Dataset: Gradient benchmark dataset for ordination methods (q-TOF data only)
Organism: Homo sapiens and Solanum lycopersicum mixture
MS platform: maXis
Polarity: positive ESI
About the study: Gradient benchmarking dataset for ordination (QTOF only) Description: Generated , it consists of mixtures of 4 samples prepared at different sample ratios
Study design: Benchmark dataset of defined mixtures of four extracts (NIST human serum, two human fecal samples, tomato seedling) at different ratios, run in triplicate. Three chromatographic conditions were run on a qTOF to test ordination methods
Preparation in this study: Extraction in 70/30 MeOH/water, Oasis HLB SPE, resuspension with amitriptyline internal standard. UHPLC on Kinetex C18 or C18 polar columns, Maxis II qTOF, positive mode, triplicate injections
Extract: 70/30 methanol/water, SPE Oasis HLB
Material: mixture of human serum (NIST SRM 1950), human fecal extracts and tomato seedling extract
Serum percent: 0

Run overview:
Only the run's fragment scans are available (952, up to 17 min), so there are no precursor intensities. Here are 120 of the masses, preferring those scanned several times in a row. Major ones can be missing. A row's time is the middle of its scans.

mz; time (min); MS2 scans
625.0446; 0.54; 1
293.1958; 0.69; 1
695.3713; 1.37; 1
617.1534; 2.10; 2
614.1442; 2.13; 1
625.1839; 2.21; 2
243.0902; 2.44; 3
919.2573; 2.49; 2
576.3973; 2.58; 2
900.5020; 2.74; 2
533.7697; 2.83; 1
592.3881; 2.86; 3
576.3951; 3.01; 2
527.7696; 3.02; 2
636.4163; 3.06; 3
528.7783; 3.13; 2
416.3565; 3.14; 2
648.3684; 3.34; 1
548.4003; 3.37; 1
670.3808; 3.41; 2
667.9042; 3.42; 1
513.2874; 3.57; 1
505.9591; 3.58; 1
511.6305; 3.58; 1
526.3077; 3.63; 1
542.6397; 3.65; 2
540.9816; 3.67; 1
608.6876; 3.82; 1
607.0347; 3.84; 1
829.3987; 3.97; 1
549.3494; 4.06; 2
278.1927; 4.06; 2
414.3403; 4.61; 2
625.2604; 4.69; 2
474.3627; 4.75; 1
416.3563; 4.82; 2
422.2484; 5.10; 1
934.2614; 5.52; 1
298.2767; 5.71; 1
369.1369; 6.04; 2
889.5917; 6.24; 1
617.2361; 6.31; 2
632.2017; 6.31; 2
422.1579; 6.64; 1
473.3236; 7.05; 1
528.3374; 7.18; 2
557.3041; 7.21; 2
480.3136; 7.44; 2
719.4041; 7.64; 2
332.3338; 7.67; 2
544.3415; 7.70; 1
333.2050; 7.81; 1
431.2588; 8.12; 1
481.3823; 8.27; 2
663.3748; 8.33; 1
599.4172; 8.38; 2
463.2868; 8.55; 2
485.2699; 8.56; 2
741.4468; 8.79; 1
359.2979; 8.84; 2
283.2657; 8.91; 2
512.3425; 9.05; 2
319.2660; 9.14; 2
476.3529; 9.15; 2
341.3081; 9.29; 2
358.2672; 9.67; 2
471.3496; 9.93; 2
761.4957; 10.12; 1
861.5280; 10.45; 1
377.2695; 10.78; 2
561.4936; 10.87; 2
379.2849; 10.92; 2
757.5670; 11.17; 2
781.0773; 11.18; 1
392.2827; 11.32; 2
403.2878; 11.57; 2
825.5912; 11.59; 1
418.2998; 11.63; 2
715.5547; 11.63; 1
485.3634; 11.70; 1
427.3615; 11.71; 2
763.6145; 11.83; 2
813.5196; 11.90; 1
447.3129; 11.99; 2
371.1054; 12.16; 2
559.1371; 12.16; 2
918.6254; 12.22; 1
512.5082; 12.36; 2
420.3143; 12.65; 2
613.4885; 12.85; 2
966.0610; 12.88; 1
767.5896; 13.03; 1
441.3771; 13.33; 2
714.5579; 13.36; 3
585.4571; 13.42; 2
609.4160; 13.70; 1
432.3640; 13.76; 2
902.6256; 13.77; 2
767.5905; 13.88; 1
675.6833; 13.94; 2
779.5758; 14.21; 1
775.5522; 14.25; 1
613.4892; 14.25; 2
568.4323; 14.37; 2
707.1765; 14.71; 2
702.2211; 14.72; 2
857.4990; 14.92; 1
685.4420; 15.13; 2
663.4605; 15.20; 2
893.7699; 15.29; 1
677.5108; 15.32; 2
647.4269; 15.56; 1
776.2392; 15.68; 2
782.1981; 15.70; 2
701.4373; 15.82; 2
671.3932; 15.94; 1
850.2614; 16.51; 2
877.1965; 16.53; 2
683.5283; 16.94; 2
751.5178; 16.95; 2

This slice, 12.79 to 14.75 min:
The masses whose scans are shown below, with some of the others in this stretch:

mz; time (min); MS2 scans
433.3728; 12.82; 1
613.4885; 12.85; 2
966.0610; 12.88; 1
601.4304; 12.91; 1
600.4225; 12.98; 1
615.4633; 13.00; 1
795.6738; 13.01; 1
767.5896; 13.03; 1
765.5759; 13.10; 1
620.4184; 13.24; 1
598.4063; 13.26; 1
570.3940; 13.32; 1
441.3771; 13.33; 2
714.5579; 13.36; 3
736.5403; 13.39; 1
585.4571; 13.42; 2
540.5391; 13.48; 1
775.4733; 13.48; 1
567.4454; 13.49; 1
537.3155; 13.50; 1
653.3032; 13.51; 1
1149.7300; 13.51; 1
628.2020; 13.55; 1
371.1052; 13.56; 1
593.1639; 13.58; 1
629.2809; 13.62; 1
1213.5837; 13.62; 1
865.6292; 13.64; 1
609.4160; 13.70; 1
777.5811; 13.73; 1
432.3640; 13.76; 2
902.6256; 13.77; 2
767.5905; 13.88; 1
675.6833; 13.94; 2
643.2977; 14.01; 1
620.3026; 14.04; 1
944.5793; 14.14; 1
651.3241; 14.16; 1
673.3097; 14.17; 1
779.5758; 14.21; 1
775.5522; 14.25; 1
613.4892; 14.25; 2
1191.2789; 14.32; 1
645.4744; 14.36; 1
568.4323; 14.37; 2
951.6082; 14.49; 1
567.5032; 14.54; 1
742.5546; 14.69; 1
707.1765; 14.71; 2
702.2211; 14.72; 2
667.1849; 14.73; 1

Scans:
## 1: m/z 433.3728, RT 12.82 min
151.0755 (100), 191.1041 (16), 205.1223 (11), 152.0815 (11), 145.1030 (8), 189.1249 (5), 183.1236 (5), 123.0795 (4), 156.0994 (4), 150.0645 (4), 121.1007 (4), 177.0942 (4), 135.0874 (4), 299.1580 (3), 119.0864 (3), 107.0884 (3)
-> Low-mass fragments fit 151.0755 C9H11O2+. Candidate ion formulas, none certain: C28H49O3+, score 0.17.

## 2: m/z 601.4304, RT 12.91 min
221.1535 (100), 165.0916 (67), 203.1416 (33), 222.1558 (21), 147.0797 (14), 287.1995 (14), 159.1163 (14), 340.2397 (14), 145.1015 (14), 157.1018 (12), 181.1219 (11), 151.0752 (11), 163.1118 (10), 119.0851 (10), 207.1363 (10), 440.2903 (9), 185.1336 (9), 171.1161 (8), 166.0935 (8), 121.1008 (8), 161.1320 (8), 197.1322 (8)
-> Ion formula probably C40H57O4+.
Peak assignments: 119.0851 C9H11+; 121.1008 C9H13+; 145.1015 C11H13+; 147.0797 C10H11O+; 151.0752 C9H11O2+; 157.1018 C12H13+; 159.1163 C12H15+; 161.1320 C12H17+; 163.1118 C11H15O+; 165.0916 C10H13O2+; 171.1161 C13H15+; 181.1219 C11H17O2+; 197.1322 C15H17+; 221.1535 C14H21O2+; 340.2397 C23H32O2+•

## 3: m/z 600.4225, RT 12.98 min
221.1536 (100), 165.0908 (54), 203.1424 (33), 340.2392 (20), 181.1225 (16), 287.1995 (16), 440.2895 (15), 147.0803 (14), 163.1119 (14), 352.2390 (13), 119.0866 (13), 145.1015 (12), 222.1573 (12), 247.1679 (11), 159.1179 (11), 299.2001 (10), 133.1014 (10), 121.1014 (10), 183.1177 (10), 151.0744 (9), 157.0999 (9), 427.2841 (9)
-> Low-mass fragments fit 163.1119 C11H15O+, 145.1015 C11H13+, 133.1014 C10H13+, 121.1014 C9H13+.

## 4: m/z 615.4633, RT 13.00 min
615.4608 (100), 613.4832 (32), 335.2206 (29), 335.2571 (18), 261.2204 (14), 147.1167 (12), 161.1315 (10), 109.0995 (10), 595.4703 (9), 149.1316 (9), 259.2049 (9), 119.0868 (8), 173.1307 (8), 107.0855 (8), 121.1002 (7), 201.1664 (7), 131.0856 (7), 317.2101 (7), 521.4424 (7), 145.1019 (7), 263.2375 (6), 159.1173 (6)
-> Ion formula probably C36H64NaO6+. This scan alone may not settle the call.
Peak assignments: 107.0855 C8H11+; 121.1002 C9H13+; 131.0856 C10H11+; 145.1019 C11H13+; 147.1167 C11H15+; 149.1316 C11H17+; 159.1173 C12H15+; 161.1315 C12H17+; 259.2049 C18H27O+; 261.2204 C18H29O+; 263.2375 C18H31O+; 317.2101 C20H29O3+; 335.2206 C20H31O4+; 335.2571 C21H35O3+; 615.4608 C36H64NaO6+ precursor

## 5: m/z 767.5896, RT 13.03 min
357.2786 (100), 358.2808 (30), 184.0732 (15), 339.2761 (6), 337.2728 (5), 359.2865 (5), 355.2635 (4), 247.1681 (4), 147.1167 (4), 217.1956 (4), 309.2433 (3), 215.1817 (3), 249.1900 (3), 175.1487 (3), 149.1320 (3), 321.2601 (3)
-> Ion C48H79O7+, likely [M+H]+ of C48H78O7; structure open.
Possible structures for C48H78O7 [M+H]+ (probability): CC(CCC(=O)OC1CCC2(C)C(C1)CC(O)C1C2CCC2(C)C(C(C)CCC(=O)O)CCC12)C1CCC2C3C(O)CC4CC(O)CCC4(C)C3CCC12C, p=0.12; CC(CCC(=O)OC1CCC2(C)C(CCC3C2CC(O)C2(C)C(C(C)CCC(=O)O)CCC32)C1)C1CCC2C3CCC4CC(O)CCC4(C)C3CC(O)C12C, p=0.08; CC(CCC(=O)O)C1CCC2C3C(O)CC4CC(OC(=O)CCC(C)C5CCC6C7CCC8CC(O)CCC8(C)C7CC(O)C56C)CCC4(C)C3CCC12C, p=0.03; CC(CCC(=O)OC1CCC2(C)C(C1)CC(O)C1C2CCC2(C)C(C(C)CCC(=O)O)CCC12)C1CCC2C3CC(O)C4CC(O)CCC4(C)C3CCC12C, p=0.03; CC(CCC(=O)OC1CC2CC(O)CCC2(C)C2CCC3(C)C(C(C)CCC(=O)O)CCC3C12)C1CCC2C3C(O)CC4CC(O)CCC4(C)C3CCC12C, p=0.03; none of these, p=0.71
Peak assignments: 337.2728 C21H37O3+; 355.2635 C24H35O2+; 357.2786 C24H37O2+

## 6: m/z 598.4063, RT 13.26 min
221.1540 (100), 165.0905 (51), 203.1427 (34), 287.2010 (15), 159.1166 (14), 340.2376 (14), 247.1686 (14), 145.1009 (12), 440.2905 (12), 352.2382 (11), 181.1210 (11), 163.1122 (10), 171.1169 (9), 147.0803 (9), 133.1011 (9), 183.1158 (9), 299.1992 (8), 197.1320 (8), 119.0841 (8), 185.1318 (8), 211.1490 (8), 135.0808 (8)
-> Low-mass fragments fit 171.1169 C13H15+, 163.1122 C11H15O+, 159.1166 C12H15+, 145.1009 C11H13+, 135.0808 C9H11O+, 133.1011 C10H13+.

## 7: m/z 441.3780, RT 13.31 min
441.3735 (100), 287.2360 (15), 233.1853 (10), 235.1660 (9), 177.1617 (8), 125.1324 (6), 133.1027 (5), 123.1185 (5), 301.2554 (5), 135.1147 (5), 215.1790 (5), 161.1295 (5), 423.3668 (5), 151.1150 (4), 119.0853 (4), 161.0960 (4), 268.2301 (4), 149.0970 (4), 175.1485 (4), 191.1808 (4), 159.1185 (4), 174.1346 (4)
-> Ion C30H49O2+, likely [M+H]+ of C30H48O2; structure open.

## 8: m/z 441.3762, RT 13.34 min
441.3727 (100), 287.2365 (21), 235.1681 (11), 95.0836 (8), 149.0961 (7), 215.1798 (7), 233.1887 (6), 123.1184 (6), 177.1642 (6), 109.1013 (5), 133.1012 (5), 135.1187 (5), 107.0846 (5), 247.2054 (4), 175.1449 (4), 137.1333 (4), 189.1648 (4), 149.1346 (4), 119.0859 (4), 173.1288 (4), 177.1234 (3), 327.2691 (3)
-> Ion C30H49O2+, likely [M+H]+ of C30H48O2; structure open.

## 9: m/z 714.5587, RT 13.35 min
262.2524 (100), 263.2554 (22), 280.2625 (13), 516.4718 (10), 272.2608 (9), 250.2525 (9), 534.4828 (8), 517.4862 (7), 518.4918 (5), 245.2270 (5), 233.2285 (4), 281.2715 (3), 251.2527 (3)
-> Ion C40H76NO9+, likely [M+H]+ of C40H75NO9; structure open. Class: Sphingolipids.
Peak assignments: 245.2270 C18H29+; 250.2525 C17H32N+; 262.2524 C18H32N+; 280.2625 C18H34NO+; 518.4918 C34H64NO2+ loss of C6H12O7

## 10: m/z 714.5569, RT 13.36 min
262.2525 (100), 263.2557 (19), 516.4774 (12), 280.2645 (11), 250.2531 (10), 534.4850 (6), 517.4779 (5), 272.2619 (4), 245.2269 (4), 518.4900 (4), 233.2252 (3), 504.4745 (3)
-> Ion C40H76NO9+, likely [M+H]+ of C40H75NO9; structure open. Class: Sphingolipids.
Peak assignments: 245.2269 C18H29+; 250.2531 C17H32N+; 262.2525 C18H32N+; 516.4774 C34H62NO2+ loss of C6H14O7

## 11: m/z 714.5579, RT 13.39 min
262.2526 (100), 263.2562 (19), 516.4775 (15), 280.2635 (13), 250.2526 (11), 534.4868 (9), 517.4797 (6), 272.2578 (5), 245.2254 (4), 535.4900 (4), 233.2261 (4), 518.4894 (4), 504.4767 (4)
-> Ion C40H76NO9+, likely [M+H]+ of C40H75NO9; structure open. Class: Sphingolipids.
Peak assignments: 245.2254 C18H29+; 250.2526 C17H32N+; 262.2526 C18H32N+; 272.2578 C16H34NO2+; 280.2635 C18H34NO+; 516.4775 C34H62NO2+ loss of C6H14O7; 534.4868 C34H64NO3+ loss of C6H12O6

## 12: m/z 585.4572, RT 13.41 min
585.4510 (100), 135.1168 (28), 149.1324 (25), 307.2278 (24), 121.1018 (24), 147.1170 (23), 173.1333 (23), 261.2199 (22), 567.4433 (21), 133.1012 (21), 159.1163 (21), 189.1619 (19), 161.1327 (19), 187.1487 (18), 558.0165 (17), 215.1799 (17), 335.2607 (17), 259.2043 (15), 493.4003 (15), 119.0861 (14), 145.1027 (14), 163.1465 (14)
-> Ion formula probably C37H61O5+.
Peak assignments: 119.0861 C9H11+; 121.1018 C9H13+; 133.1012 C10H13+; 135.1168 C10H15+; 147.1170 C11H15+; 149.1324 C11H17+; 159.1163 C12H15+; 161.1327 C12H17+; 173.1333 C13H17+; 187.1487 C14H19+; 215.1799 C16H23+; 585.4510 C37H61O5+ precursor

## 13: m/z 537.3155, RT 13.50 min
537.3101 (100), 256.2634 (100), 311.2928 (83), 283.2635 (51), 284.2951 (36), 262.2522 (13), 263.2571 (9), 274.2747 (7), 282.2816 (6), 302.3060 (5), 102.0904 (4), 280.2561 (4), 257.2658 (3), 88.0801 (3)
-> Ion formula probably C31H47NaO4P+. This ion alone may not settle the call.

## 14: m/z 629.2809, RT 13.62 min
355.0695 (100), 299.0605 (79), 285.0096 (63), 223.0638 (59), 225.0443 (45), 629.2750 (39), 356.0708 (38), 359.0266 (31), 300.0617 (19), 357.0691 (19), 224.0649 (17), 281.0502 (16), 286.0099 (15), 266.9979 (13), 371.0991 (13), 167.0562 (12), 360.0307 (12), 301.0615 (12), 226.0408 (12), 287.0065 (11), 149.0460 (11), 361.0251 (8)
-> Low-mass fragments fit 167.0562 C6H7N4O2+, 149.0460 C6H5N4O+.

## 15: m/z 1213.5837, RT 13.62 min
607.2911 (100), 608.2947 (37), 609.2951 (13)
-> Ion formula probably C72H77N8O10+. Some main peaks are unassigned, so the spectrum may be mixed.

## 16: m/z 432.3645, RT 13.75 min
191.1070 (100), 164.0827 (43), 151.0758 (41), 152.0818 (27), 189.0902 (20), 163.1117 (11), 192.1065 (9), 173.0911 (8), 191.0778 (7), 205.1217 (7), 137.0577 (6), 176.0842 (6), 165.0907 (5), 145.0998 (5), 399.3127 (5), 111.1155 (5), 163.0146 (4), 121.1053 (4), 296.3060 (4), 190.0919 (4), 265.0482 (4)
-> Low-mass fragments fit 163.1117 C11H15O+, 152.0818 C7H10N3O+, 151.0758 C9H11O2+.

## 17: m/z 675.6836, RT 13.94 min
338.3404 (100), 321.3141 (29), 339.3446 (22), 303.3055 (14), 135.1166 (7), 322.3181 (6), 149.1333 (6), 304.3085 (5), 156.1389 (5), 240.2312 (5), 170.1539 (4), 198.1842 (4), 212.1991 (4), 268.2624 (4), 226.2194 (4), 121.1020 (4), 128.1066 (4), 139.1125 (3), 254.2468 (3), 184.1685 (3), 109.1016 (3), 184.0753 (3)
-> The ion is C44H87N2O2+.

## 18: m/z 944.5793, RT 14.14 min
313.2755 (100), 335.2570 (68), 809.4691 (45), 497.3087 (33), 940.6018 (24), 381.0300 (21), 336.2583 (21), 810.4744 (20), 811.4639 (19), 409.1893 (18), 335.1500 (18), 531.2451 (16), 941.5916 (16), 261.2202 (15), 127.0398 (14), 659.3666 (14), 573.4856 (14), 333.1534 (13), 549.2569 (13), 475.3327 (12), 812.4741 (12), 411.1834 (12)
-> Unassigned.

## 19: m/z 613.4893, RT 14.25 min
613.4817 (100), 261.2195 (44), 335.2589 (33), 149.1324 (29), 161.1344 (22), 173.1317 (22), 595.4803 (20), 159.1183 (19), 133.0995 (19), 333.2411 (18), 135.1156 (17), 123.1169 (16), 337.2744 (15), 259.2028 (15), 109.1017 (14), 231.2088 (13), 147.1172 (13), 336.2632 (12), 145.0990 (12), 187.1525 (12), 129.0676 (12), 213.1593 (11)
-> The ion is C39H65O5+. This scan alone may not settle the call.

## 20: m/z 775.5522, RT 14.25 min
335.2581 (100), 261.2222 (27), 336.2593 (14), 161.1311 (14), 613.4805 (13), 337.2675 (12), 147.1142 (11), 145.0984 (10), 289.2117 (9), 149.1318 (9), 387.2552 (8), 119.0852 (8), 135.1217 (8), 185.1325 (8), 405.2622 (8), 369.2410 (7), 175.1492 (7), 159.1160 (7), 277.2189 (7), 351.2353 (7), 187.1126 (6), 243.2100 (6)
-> Low-mass fragments fit 119.0852 C9H11+.

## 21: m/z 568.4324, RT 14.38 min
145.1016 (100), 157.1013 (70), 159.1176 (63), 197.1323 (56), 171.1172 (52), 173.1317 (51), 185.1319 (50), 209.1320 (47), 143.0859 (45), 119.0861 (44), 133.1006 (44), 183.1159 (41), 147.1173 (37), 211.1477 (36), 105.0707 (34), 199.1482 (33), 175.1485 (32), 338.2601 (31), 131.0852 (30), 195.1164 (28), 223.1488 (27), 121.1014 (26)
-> Low-mass fragments fit 171.1172 C13H15+, 157.1013 C12H13+, 147.1173 C11H15+, 145.1016 C11H13+, 143.0859 C11H11+, 131.0852 C10H11+, 121.1014 C9H13+.

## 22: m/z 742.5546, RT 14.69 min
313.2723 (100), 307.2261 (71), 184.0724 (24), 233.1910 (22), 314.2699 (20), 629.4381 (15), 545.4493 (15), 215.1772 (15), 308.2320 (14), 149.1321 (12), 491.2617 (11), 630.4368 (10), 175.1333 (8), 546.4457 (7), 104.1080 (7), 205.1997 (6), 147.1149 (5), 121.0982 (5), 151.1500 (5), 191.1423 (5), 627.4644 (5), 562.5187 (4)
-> Ion formula probably C41H76NO10+.

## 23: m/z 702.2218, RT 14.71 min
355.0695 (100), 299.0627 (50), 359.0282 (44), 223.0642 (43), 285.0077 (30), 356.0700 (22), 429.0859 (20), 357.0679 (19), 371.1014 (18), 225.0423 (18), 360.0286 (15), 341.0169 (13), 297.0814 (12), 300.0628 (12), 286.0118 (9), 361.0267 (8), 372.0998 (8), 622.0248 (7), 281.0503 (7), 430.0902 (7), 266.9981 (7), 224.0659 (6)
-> Reads as siloxane background ion.

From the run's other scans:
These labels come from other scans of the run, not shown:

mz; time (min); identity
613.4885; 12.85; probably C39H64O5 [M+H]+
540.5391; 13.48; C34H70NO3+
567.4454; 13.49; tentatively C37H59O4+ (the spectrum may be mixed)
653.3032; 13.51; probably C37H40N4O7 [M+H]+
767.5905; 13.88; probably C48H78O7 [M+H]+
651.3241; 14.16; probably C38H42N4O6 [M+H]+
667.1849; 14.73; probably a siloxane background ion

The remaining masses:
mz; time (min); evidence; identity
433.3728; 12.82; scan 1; unlabelled
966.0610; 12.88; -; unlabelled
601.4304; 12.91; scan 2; tentatively C40H57O4+
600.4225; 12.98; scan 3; unlabelled
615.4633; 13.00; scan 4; tentatively C36H64NaO6+
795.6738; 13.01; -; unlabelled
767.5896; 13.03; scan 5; probably C48H78O7 [M+H]+
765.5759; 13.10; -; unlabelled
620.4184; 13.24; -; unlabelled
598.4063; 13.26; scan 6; unlabelled
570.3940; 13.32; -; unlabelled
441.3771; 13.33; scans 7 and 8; probably C30H48O2 [M+H]+
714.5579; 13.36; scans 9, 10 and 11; probably C40H75NO9 [M+H]+
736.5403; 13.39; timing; probably [M+Na]+ of the molecule that gives 714.5579 (C40H75NO9)
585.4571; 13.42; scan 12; tentatively C37H61O5+
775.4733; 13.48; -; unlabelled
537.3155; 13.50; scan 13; tentatively C31H47NaO4P+
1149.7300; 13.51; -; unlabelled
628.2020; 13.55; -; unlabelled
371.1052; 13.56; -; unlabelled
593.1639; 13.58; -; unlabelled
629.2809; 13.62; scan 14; unlabelled
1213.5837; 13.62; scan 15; tentatively C72H77N8O10+ (the spectrum may be mixed)
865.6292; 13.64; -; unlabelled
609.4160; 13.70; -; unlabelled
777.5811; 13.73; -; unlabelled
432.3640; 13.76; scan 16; unlabelled
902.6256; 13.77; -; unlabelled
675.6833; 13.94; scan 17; probably C44H87N2O2+
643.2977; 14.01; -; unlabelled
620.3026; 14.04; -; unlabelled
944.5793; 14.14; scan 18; unlabelled
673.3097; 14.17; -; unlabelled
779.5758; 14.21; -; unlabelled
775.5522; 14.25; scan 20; unlabelled
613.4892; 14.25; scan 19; probably C39H65O5+
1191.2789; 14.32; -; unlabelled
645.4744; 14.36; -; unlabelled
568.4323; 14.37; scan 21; unlabelled
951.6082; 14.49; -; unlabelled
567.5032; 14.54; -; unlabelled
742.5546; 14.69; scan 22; tentatively C41H76NO10+
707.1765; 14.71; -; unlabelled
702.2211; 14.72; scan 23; probably a siloxane background ion

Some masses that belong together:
- At 13.36 min, 2 masses probably come from one molecule, C40H75NO9: 714.5579 [M+H]+ and 736.5403 [M+Na]+.